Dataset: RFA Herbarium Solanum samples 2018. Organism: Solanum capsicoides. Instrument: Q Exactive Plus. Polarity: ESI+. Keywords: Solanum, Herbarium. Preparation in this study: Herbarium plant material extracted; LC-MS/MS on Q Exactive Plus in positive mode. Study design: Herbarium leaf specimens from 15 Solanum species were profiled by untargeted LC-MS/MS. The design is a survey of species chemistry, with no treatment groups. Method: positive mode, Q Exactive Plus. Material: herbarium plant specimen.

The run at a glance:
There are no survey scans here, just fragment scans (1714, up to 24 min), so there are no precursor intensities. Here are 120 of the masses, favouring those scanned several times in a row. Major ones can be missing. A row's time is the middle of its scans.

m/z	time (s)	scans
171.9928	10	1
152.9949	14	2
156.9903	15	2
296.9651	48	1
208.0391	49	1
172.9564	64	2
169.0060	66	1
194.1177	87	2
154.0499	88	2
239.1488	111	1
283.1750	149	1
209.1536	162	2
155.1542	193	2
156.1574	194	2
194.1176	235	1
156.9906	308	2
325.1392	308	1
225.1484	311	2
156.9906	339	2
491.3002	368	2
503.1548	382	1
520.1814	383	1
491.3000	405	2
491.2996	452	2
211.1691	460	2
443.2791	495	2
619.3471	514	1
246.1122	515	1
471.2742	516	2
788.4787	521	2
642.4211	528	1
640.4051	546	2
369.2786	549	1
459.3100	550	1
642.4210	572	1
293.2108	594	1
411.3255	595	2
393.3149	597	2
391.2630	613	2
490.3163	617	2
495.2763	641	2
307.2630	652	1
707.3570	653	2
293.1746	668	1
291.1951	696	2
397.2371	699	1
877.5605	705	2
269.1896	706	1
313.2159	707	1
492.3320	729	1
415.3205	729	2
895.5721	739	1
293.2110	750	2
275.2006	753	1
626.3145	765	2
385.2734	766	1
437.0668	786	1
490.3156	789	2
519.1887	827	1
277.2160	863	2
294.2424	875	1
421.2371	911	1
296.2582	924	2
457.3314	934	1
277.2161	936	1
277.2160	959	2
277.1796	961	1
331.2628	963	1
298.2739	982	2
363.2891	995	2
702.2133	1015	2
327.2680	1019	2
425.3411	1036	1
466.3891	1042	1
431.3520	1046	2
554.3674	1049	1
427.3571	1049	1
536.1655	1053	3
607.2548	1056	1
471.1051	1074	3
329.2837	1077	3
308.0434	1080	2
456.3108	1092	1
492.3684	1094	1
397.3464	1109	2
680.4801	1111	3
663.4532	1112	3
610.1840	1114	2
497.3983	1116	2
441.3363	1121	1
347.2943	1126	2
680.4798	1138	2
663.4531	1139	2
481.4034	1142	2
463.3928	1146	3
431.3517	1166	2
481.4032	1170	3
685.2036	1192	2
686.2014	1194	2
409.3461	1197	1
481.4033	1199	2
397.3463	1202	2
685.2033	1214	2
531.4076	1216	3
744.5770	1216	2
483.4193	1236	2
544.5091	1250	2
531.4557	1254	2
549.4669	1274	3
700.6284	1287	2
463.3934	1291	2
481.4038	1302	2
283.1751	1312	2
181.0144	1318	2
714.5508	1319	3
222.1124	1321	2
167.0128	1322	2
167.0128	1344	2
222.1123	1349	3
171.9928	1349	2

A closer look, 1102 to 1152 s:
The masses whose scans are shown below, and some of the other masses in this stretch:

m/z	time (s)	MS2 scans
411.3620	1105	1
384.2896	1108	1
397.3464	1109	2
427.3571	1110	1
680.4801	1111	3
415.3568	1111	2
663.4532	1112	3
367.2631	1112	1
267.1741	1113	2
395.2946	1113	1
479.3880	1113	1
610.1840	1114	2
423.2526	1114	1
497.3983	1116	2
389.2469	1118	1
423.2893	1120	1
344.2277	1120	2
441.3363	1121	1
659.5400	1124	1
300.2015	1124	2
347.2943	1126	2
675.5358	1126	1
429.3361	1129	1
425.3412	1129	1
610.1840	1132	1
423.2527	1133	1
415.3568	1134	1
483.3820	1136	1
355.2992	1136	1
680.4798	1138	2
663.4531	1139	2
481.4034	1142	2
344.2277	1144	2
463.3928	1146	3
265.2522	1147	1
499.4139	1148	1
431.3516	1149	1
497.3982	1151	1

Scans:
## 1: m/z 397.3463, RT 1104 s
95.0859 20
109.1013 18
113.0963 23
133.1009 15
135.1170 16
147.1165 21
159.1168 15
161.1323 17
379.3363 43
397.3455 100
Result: The ion is C28H45O+. (p = 1.00). Class: Steroids and steroid derivatives.
Peak formulas, by exact mass: 397.3455 C28H45O+ (precursor); 379.3363 C28H43+ (H2O lost); 161.1323 C12H17+; 159.1168 C12H15+; 147.1165 C11H15+; 135.1170 C10H15+; 133.1009 C10H13+; 113.0963 C7H13O+; 109.1013 C8H13+; 95.0859 C7H11+

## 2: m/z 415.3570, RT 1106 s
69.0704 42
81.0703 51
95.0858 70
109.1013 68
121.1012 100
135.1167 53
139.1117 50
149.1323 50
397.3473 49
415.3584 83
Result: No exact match. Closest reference: 24(S)-hydroxycholesterol, CC(C)C(O)CCC(C)C1CCC2C3CC=C4CC(O)CCC4(C)C3CCC12C ([M+H-H2O]+ 385.3465), shifted by +30.0106 (+CH2O). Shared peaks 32, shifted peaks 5. Ion formula C28H47O2+. The link is tentative.
Peak formulas, by exact mass: 415.3584 C28H47O2+ (precursor); 397.3473 C28H45O+ (H2O lost); 149.1323 C11H17+; 139.1117 C9H15O+; 135.1167 C10H15+; 109.1013 C8H13+; 95.0858 C7H11+; 81.0703 C6H9+; 69.0704 C5H9+

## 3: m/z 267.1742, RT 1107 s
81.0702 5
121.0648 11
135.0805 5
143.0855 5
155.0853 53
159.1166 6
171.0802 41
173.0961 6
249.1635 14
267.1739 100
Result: The ion is C19H23O+. (p = 1.00). Class: Steroids and steroid derivatives.
Peak formulas, by exact mass: 267.1739 C19H23O+ (precursor); 249.1635 C19H21+ (H2O lost); 173.0961 C12H13O+ (C7H10 lost); 171.0802 C12H11O+ (C7H12 lost); 159.1166 C12H15+; 155.0853 C12H11+; 143.0855 C11H11+; 135.0805 C9H11O+; 121.0648 C8H9O+; 81.0702 C6H9+

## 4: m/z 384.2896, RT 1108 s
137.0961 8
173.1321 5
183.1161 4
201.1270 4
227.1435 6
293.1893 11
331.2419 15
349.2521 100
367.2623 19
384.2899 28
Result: The ion is C25H38NO2+. (p = 0.96).
Peak formulas, by exact mass: 384.2899 C25H38NO2+ (precursor); 367.2623 C25H35O2+ (NH3 lost); 349.2521 C25H33O+ (H2O + NH3 lost); 331.2419 C25H31+ (2 H2O + NH3 lost); 227.1435 C16H19O+; 201.1270 C14H17O+; 173.1321 C13H17+; 137.0961 C9H13O+

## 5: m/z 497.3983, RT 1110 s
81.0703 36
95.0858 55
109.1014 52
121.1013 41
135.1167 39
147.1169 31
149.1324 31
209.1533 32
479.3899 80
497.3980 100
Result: The ion is C33H53O3+. (p = 1.00).
Peak formulas, by exact mass: 497.3980 C33H53O3+ (precursor); 479.3899 C33H51O2+ (H2O lost); 209.1533 C13H21O2+; 149.1324 C11H17+; 147.1169 C11H15+; 135.1167 C10H15+; 109.1014 C8H13+; 95.0858 C7H11+; 81.0703 C6H9+

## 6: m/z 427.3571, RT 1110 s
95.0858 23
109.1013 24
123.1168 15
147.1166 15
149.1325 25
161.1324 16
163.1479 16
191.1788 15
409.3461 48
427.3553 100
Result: The ion is C29H47O2+. (p = 0.97).
Peak formulas, by exact mass: 427.3553 C29H47O2+ (precursor); 409.3461 C29H45O+ (H2O lost); 191.1788 C14H23+; 163.1479 C12H19+; 161.1324 C12H17+; 149.1325 C11H17+; 147.1166 C11H15+; 123.1168 C9H15+; 109.1013 C8H13+; 95.0858 C7H11+

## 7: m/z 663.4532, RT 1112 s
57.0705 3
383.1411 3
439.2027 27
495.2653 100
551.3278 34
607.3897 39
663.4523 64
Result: C42H63O4P, seen as [M+H]+. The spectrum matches Tris(2,4-di-tert-butylphenyl)phosphate, CC(C)(C)c1ccc(OP(=O)(Oc2ccc(C(C)(C)C)cc2C(C)(C)C)Oc2ccc(C(C)(C)C)cc2C(C)(C)C)c(C(C)(C)C)c1 (MSI level 2). A positional isomer or stereoisomer could give the same spectrum. (Organic acids and derivatives > Organic phosphoric acids and derivatives).
Peak formulas, by exact mass: 663.4523 C42H64O4P+ (precursor); 607.3897 C38H56O4P+ (C4H8 lost); 551.3278 C34H48O4P+; 495.2653 C30H40O4P+; 439.2027 C26H32O4P+; 383.1411 C22H24O4P+

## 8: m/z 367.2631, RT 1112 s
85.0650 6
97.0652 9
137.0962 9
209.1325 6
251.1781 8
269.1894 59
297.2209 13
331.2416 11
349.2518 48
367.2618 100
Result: The ion is C25H35O2+. (p = 0.99).
Peak formulas, by exact mass: 367.2618 C25H35O2+ (precursor); 349.2518 C25H33O+ (H2O lost); 331.2416 C25H31+ (2 H2O lost); 297.2209 C21H29O+ (C4H6O lost); 269.1894 C19H25O+ (C6H10O lost); 209.1325 C16H17+; 137.0962 C9H13O+; 97.0652 C6H9O+; 85.0650 C5H9O+

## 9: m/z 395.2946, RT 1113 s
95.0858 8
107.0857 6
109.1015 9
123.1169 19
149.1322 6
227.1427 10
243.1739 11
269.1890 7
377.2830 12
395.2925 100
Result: Best ion formula, uncertain: C27H39O2+. (p = 0.88).
Peak formulas, by exact mass: 395.2925 C27H39O2+ (precursor); 377.2830 C27H37O+ (H2O lost); 269.1890 C19H25O+; 243.1739 C17H23O+; 227.1427 C16H19O+; 149.1322 C11H17+; 123.1169 C9H15+; 109.1015 C8H13+; 107.0857 C8H11+; 95.0858 C7H11+
Candidates, with the chance of each: 0.33 Calcipotriol, C=C1C(=CC=C2CCCC3(C)C2CCC3C(C)C=CC(O)C2CC2)CC(O)CC1O as [M+H-H2O]+; 0.04 C=C1CCC(O)CC1=CC=C1CCCC2(C)C(C(C)CC#CC(C)(C)O)=CCC12 as [M+H]+; 0.04 C=C1C(=CC=C2CCCC3(C)C(C(C)CC#CC(C)(C)O)=CCC23)CCCC1O as [M+H]+; 0.59 other

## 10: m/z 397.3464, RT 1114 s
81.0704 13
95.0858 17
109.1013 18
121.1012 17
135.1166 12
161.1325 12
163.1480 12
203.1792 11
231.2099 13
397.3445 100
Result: The ion is C28H45O+. (p = 1.00). Class: Steroids and steroid derivatives.
Peak formulas, by exact mass: 397.3445 C28H45O+ (precursor); 231.2099 C17H27+; 203.1792 C15H23+; 163.1480 C12H19+; 161.1325 C12H17+; 135.1166 C10H15+; 109.1013 C8H13+; 95.0858 C7H11+; 81.0704 C6H9+

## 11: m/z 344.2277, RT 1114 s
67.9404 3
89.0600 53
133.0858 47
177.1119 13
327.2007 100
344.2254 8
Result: heptaethylene glycol, OCCOCCOCCOCCOCCOCCOCCO; C14H30O8, [M+NH4]+. No standard was run. (p = 0.94). Class: Organooxygen compounds.
Peak formulas, by exact mass: 344.2254 C14H34NO8+ (precursor); 327.2007 C14H31O8+ (NH3 lost); 177.1119 C8H17O4+; 133.0858 C6H13O3+; 89.0600 C4H9O2+
Candidates for C14H30O8 [M+NH4]+, with the chance of each: 0.94 heptaethylene glycol, OCCOCCOCCOCCOCCOCCOCCO; 0.06 other

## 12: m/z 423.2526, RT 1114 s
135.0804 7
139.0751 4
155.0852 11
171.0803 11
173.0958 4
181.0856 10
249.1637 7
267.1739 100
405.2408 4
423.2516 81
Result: The ion is C27H35O4+. (p = 0.97). Class: Steroids and steroid derivatives.
Peak formulas, by exact mass: 423.2516 C27H35O4+ (precursor); 267.1739 C19H23O+; 249.1637 C19H21+; 181.0856 C10H13O3+; 171.0803 C12H11O+; 155.0852 C12H11+; 139.0751 C8H11O2+; 135.0804 C9H11O+

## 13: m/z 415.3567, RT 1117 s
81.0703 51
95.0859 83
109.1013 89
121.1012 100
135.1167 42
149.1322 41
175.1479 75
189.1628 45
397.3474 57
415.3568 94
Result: Level 3: related to the [M+H-H2O]+ ion of 24(S)-hydroxycholesterol, CC(C)C(O)CCC(C)C1CCC2C3CC=C4CC(O)CCC4(C)C3CCC12C, with +CH2O (+30.0106 Da). 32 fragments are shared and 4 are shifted. That gives C28H47O2+. The scaffold is a hypothesis.
Peak formulas, by exact mass: 415.3568 C28H47O2+ (precursor); 397.3474 C28H45O+ (H2O lost); 189.1628 C14H21+; 175.1479 C13H19+; 149.1322 C11H17+; 135.1167 C10H15+; 109.1013 C8H13+; 95.0859 C7H11+; 81.0703 C6H9+

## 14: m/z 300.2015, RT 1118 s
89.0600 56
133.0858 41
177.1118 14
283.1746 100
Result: Hexaethylene glycol, OCCOCCOCCOCCOCCOCCO; C12H26O7, [M+NH4]+. No standard was run. (p = 0.94). Class: Organooxygen compounds.
Peak formulas, by exact mass: 283.1746 C12H27O7+ (NH3 lost); 133.0858 C6H13O3+; 89.0600 C4H9O2+
Candidates for C12H26O7 [M+NH4]+, with the chance of each: 0.94 Hexaethylene glycol, OCCOCCOCCOCCOCCOCCO; 0.06 other

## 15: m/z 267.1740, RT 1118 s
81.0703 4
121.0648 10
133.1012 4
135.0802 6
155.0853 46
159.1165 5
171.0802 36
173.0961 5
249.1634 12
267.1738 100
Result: The ion is C19H23O+. (p = 1.00). Class: Steroids and steroid derivatives.
Peak formulas, by exact mass: 267.1738 C19H23O+ (precursor); 249.1634 C19H21+ (H2O lost); 173.0961 C12H13O+ (C7H10 lost); 171.0802 C12H11O+ (C7H12 lost); 159.1165 C12H15+; 155.0853 C12H11+; 135.0802 C9H11O+; 133.1012 C10H13+; 121.0648 C8H9O+; 81.0703 C6H9+

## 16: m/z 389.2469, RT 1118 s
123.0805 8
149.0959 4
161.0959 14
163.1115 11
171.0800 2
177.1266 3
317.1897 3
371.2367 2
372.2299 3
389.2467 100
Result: Best ion formula, uncertain: C27H33O2+. (p = 0.79).
Peak formulas, by exact mass: 389.2467 C27H33O2+ (precursor); 371.2367 C27H31O+ (H2O lost); 317.1897 C23H25O+ (C4H8O lost); 177.1266 C12H17O+; 171.0800 C12H11O+; 163.1115 C11H15O+; 161.0959 C11H13O+; 149.0959 C10H13O+; 123.0805 C8H11O+
Candidates for C27H32O2 [M+H]+, with the chance of each: 0.14 CC12C=CC(=O)C=C1C(CCc1ccccc1)CC1C2CCC2(C)C(=O)CCC12; 0.86 other

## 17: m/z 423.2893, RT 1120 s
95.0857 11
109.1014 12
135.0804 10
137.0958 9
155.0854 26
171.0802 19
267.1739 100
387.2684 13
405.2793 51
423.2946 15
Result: The ion is C28H39O3+. (p = 1.00). Class: Steroids and steroid derivatives.
Peak formulas, by exact mass: 405.2793 C28H37O2+ (H2O lost); 387.2684 C28H35O+ (2 H2O lost); 267.1739 C19H23O+; 171.0802 C12H11O+; 155.0854 C12H11+; 137.0958 C9H13O+; 135.0804 C9H11O+; 109.1014 C8H13+; 95.0857 C7H11+

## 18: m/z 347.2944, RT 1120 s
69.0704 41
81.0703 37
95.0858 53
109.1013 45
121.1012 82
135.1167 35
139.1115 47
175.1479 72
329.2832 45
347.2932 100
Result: The ion is C23H39O2+. (p = 0.98).
Peak formulas, by exact mass: 347.2932 C23H39O2+ (precursor); 329.2832 C23H37O+ (H2O lost); 175.1479 C13H19+; 139.1115 C9H15O+; 135.1167 C10H15+; 109.1013 C8H13+; 95.0858 C7H11+; 81.0703 C6H9+; 69.0704 C5H9+

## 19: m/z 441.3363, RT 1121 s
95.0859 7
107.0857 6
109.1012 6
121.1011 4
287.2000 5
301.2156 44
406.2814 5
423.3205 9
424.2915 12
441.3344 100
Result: The ion is C29H45O3+. (p = 0.96).
Peak formulas, by exact mass: 441.3344 C29H45O3+ (precursor); 301.2156 C20H29O2+; 287.2000 C19H27O2+; 109.1012 C8H13+; 107.0857 C8H11+; 95.0859 C7H11+

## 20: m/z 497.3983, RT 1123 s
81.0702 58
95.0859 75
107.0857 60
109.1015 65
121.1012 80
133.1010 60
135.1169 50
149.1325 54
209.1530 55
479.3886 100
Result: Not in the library, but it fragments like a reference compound (CC(=CCCC(C)C1CCC2(C)C3=CCC4C(C)(C)C(=O)CCC4(C)C3CCC12C)C(=O)O) offset by +42.0470 = +C3H6. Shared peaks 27, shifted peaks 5. Likely C33H52O3, observed as [M+H]+. Treat the relationship as a lead only.
Peak formulas, by exact mass: 479.3886 C33H51O2+ (H2O lost); 149.1325 C11H17+; 135.1169 C10H15+; 133.1010 C10H13+; 109.1015 C8H13+; 107.0857 C8H11+; 95.0859 C7H11+; 81.0702 C6H9+

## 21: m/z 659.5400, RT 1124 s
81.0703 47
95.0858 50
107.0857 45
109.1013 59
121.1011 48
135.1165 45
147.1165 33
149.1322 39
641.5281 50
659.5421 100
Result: Small ions: 149.1322 C11H17+, 147.1165 C11H15+, 135.1165 C10H15+, 109.1013 C8H13+, 107.0857 C8H11+, 95.0858 C7H11+, 81.0703 C6H9+.

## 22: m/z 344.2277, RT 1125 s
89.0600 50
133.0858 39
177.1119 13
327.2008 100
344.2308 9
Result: heptaethylene glycol, OCCOCCOCCOCCOCCOCCOCCO; C14H30O8, [M+NH4]+. No standard was run. (p = 0.94). Class: Organooxygen compounds.
Peak formulas, by exact mass: 344.2308 C14H34NO8+ (precursor); 327.2008 C14H31O8+ (NH3 lost); 177.1119 C8H17O4+; 133.0858 C6H13O3+; 89.0600 C4H9O2+
Candidates for C14H30O8 [M+NH4]+, with the chance of each: 0.94 heptaethylene glycol, OCCOCCOCCOCCOCCOCCOCCO; 0.06 other

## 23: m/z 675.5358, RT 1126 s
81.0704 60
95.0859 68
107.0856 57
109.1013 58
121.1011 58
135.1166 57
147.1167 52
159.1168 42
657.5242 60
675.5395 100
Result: Formula candidates: C45H71O4+ 0.52. If right, neutral C45H70O4, [M+H]+. Assuming C45H71O4+: fragments: 657.5242 C45H69O3+, 159.1168 C12H15+, 147.1167 C11H15+, 135.1166 C10H15+, 109.1013 C8H13+, 107.0856 C8H11+, 95.0859 C7H11+, 81.0704 C6H9+. Neutral losses: H2O to 657.5242.

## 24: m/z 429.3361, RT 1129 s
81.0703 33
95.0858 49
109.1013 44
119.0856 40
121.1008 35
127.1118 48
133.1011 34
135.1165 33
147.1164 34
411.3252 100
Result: Level 3: related to the [M+H-H2O]+ ion of 24-oxocholesterol (LMST01010133), CC(C)C(=O)CCC(C)C1CCC2C3CC=C4CC(O)CCC4(C)C3CCC12C, with +CH2O2 (+46.0055 Da). 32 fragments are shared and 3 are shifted. That gives C28H45O3+. The scaffold is a hypothesis.
Peak formulas, by exact mass: 411.3252 C28H43O2+ (H2O lost); 147.1164 C11H15+; 135.1165 C10H15+; 133.1011 C10H13+; 127.1118 C8H15O+; 119.0856 C9H11+; 109.1013 C8H13+; 95.0858 C7H11+; 81.0703 C6H9+

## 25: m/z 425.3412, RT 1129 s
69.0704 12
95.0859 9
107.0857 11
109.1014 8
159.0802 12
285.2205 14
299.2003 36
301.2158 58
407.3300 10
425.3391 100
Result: The ion is C29H45O2+. (p = 0.98).
Peak formulas, by exact mass: 425.3391 C29H45O2+ (precursor); 407.3300 C29H43O+ (H2O lost); 301.2158 C20H29O2+; 299.2003 C20H27O2+; 285.2205 C20H29O+; 159.0802 C11H11O+; 109.1014 C8H13+; 107.0857 C8H11+; 95.0859 C7H11+; 69.0704 C5H9+

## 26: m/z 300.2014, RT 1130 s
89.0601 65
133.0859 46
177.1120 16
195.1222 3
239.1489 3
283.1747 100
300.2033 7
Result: Hexaethylene glycol, OCCOCCOCCOCCOCCOCCO; C12H26O7, [M+NH4]+. No standard was run. (p = 0.94). Class: Organooxygen compounds.
Peak formulas, by exact mass: 300.2033 C12H30NO7+ (precursor); 283.1747 C12H27O7+ (NH3 lost); 133.0859 C6H13O3+; 89.0601 C4H9O2+
Candidates for C12H26O7 [M+NH4]+, with the chance of each: 0.94 Hexaethylene glycol, OCCOCCOCCOCCOCCOCCO; 0.06 other

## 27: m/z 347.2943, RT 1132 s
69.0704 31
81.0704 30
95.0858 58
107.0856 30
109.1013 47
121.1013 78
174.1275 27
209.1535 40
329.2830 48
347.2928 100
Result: The ion is C23H39O2+. (p = 0.99).
Peak formulas, by exact mass: 347.2928 C23H39O2+ (precursor); 329.2830 C23H37O+ (H2O lost); 209.1535 C13H21O2+; 109.1013 C8H13+; 107.0856 C8H11+; 95.0858 C7H11+; 81.0704 C6H9+; 69.0704 C5H9+

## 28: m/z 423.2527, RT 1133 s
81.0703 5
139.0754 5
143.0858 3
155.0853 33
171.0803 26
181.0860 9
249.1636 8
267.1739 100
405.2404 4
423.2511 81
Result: The ion is C27H35O4+. (p = 0.97). Class: Steroids and steroid derivatives.
Peak formulas, by exact mass: 423.2511 C27H35O4+ (precursor); 267.1739 C19H23O+; 249.1636 C19H21+; 181.0860 C10H13O3+; 171.0803 C12H11O+; 155.0853 C12H11+; 139.0754 C8H11O2+; 81.0703 C6H9+

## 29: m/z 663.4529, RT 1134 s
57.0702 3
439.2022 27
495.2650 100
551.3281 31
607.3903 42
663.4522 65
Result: Level 2: Tris(2,4-di-tert-butylphenyl)phosphate | C42H63O4P | [M+H]+ | CC(C)(C)c1ccc(OP(=O)(Oc2ccc(C(C)(C)C)cc2C(C)(C)C)Oc2ccc(C(C)(C)C)cc2C(C)(C)C)c(C(C)(C)C)c1. Class: Organic acids and derivatives / Organic phosphoric acids and derivatives.
Peak formulas, by exact mass: 663.4522 C42H64O4P+ (precursor); 607.3903 C38H56O4P+ (C4H8 lost); 551.3281 C34H48O4P+; 495.2650 C30H40O4P+; 439.2022 C26H32O4P+

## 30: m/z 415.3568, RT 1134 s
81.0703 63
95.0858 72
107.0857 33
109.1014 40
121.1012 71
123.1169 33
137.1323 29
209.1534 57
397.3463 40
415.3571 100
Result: The ion is C28H47O2+. (p = 1.00).
Peak formulas, by exact mass: 415.3571 C28H47O2+ (precursor); 397.3463 C28H45O+ (H2O lost); 209.1534 C13H21O2+; 137.1323 C10H17+; 123.1169 C9H15+; 109.1014 C8H13+; 107.0857 C8H11+; 95.0858 C7H11+; 81.0703 C6H9+

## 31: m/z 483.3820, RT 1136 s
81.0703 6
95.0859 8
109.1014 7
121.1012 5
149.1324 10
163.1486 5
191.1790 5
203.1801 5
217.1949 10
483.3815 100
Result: The ion is C32H51O3+. (p = 0.91).
Peak formulas, by exact mass: 483.3815 C32H51O3+ (precursor); 217.1949 C16H25+; 203.1801 C15H23+; 191.1790 C14H23+; 163.1486 C12H19+; 149.1324 C11H17+; 109.1014 C8H13+; 95.0859 C7H11+; 81.0703 C6H9+

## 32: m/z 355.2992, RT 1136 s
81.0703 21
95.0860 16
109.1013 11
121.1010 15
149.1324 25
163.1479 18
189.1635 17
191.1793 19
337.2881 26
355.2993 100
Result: The ion is C25H39O+. (p = 0.98).
Peak formulas, by exact mass: 355.2993 C25H39O+ (precursor); 337.2881 C25H37+ (H2O lost); 191.1793 C14H23+; 189.1635 C14H21+; 163.1479 C12H19+; 149.1324 C11H17+; 109.1013 C8H13+; 95.0860 C7H11+; 81.0703 C6H9+

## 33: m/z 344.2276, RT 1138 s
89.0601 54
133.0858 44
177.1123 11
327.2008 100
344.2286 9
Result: heptaethylene glycol, OCCOCCOCCOCCOCCOCCOCCO; C14H30O8, [M+NH4]+. No standard was run. (p = 0.94). Class: Organooxygen compounds.
Peak formulas, by exact mass: 344.2286 C14H34NO8+ (precursor); 327.2008 C14H31O8+ (NH3 lost); 177.1123 C8H17O4+; 133.0858 C6H13O3+; 89.0601 C4H9O2+
Candidates for C14H30O8 [M+NH4]+, with the chance of each: 0.94 heptaethylene glycol, OCCOCCOCCOCCOCCOCCOCCO; 0.06 other

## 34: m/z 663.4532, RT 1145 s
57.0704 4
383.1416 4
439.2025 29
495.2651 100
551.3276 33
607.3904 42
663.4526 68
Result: Tris(2,4-di-tert-butylphenyl)phosphate, C42H63O4P, [M+H]+, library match (level 2). SMILES CC(C)(C)c1ccc(OP(=O)(Oc2ccc(C(C)(C)C)cc2C(C)(C)C)Oc2ccc(C(C)(C)C)cc2C(C)(C)C)c(C(C)(C)C)c1 Isomers are not excluded. Compound class: Organic acids and derivatives > Organic phosphoric acids and derivatives.
Peak formulas, by exact mass: 663.4526 C42H64O4P+ (precursor); 607.3904 C38H56O4P+ (C4H8 lost); 551.3276 C34H48O4P+; 495.2651 C30H40O4P+; 439.2025 C26H32O4P+; 383.1416 C22H24O4P+

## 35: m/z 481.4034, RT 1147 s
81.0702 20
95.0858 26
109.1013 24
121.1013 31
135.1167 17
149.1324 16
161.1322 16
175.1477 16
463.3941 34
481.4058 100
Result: The ion is C33H53O2+. (p = 0.98). Class: Prenol lipids.
Peak formulas, by exact mass: 481.4058 C33H53O2+ (precursor); 463.3941 C33H51O+ (H2O lost); 175.1477 C13H19+; 161.1322 C12H17+; 149.1324 C11H17+; 135.1167 C10H15+; 109.1013 C8H13+; 95.0858 C7H11+; 81.0702 C6H9+

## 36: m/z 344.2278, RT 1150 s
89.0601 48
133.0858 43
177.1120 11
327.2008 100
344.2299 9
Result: heptaethylene glycol, OCCOCCOCCOCCOCCOCCOCCO; C14H30O8, [M+NH4]+. No standard was run. (p = 0.94). Class: Organooxygen compounds.
Peak formulas, by exact mass: 344.2299 C14H34NO8+ (precursor); 327.2008 C14H31O8+ (NH3 lost); 177.1120 C8H17O4+; 133.0858 C6H13O3+; 89.0601 C4H9O2+
Candidates for C14H30O8 [M+NH4]+, with the chance of each: 0.94 heptaethylene glycol, OCCOCCOCCOCCOCCOCCOCCO; 0.06 other

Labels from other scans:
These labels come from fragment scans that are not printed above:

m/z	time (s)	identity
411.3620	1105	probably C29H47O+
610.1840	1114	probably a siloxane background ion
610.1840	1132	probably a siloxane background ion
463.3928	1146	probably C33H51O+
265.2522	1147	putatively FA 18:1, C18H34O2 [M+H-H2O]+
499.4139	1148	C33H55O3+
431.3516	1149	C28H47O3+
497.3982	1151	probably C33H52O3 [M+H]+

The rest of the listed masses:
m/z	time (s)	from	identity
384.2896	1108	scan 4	C25H38NO2+
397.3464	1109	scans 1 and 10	C28H45O+
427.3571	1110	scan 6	C29H47O2+
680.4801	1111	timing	probably [M+NH4]+ of the molecule that gives 663.4532 (putatively Tris(2,4-di-tert-butylphenyl)phosphate), usually a lab contaminant
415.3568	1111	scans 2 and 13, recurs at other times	C28H47O2+ (perhaps background, or a peak's tail)
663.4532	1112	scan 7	putatively Tris(2,4-di-tert-butylphenyl)phosphate, C42H63O4P [M+H]+, usually a lab contaminant
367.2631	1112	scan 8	C25H35O2+
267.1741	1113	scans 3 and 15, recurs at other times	C19H23O+ (perhaps background, or a peak's tail)
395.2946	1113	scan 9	tentatively C27H39O2+
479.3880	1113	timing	probably [M+H-H2O]+ of the molecule that gives 497.3983 (C33H52O3)
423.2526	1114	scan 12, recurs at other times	C27H35O4+ (perhaps background, or a peak's tail)
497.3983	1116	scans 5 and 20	probably C33H52O3 [M+H]+
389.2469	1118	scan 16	tentatively C27H33O2+
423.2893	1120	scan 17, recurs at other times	C28H39O3+ (perhaps background, or a peak's tail)
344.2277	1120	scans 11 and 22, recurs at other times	heptaethylene glycol, C14H30O8 [M+NH4]+, usually a lab contaminant (perhaps background, or a peak's tail)
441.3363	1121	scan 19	C29H45O3+
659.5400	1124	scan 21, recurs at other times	unknown (perhaps background, or a peak's tail)
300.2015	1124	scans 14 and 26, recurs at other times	Hexaethylene glycol, C12H26O7 [M+NH4]+, usually a lab contaminant (perhaps background, or a peak's tail)
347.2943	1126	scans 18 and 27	C23H39O2+
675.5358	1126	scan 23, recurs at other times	unknown (perhaps background, or a peak's tail)
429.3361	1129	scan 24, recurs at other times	C28H45O3+ (perhaps background, or a peak's tail)
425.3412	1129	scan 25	C29H45O2+
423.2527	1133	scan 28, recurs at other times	C27H35O4+ (perhaps background, or a peak's tail)
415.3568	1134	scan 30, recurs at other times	C28H47O2+ (perhaps background, or a peak's tail)
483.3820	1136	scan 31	C32H51O3+
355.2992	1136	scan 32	C25H39O+
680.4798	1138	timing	probably [M+NH4]+ of the molecule that gives 663.4531 (putatively Tris(2,4-di-tert-butylphenyl)phosphate), usually a lab contaminant
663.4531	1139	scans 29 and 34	putatively Tris(2,4-di-tert-butylphenyl)phosphate, C42H63O4P [M+H]+, usually a lab contaminant
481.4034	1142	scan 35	C33H53O2+
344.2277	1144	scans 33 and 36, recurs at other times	heptaethylene glycol, C14H30O8 [M+NH4]+, usually a lab contaminant (perhaps background, or a peak's tail)

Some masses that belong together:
- At 1112 s, 2 masses probably come from one molecule, putatively Tris(2,4-di-tert-butylphenyl)phosphate (C42H63O4P), usually a lab contaminant: 663.4532 [M+H]+ and 680.4801 [M+NH4]+.
- At 1116 s, 2 masses probably come from one molecule, C33H52O3: 497.3983 [M+H]+ and 479.3880 [M+H-H2O]+.
- At 1139 s, 2 masses probably come from one molecule, putatively Tris(2,4-di-tert-butylphenyl)phosphate (C42H63O4P), usually a lab contaminant: 663.4531 [M+H]+ and 680.4798 [M+NH4]+.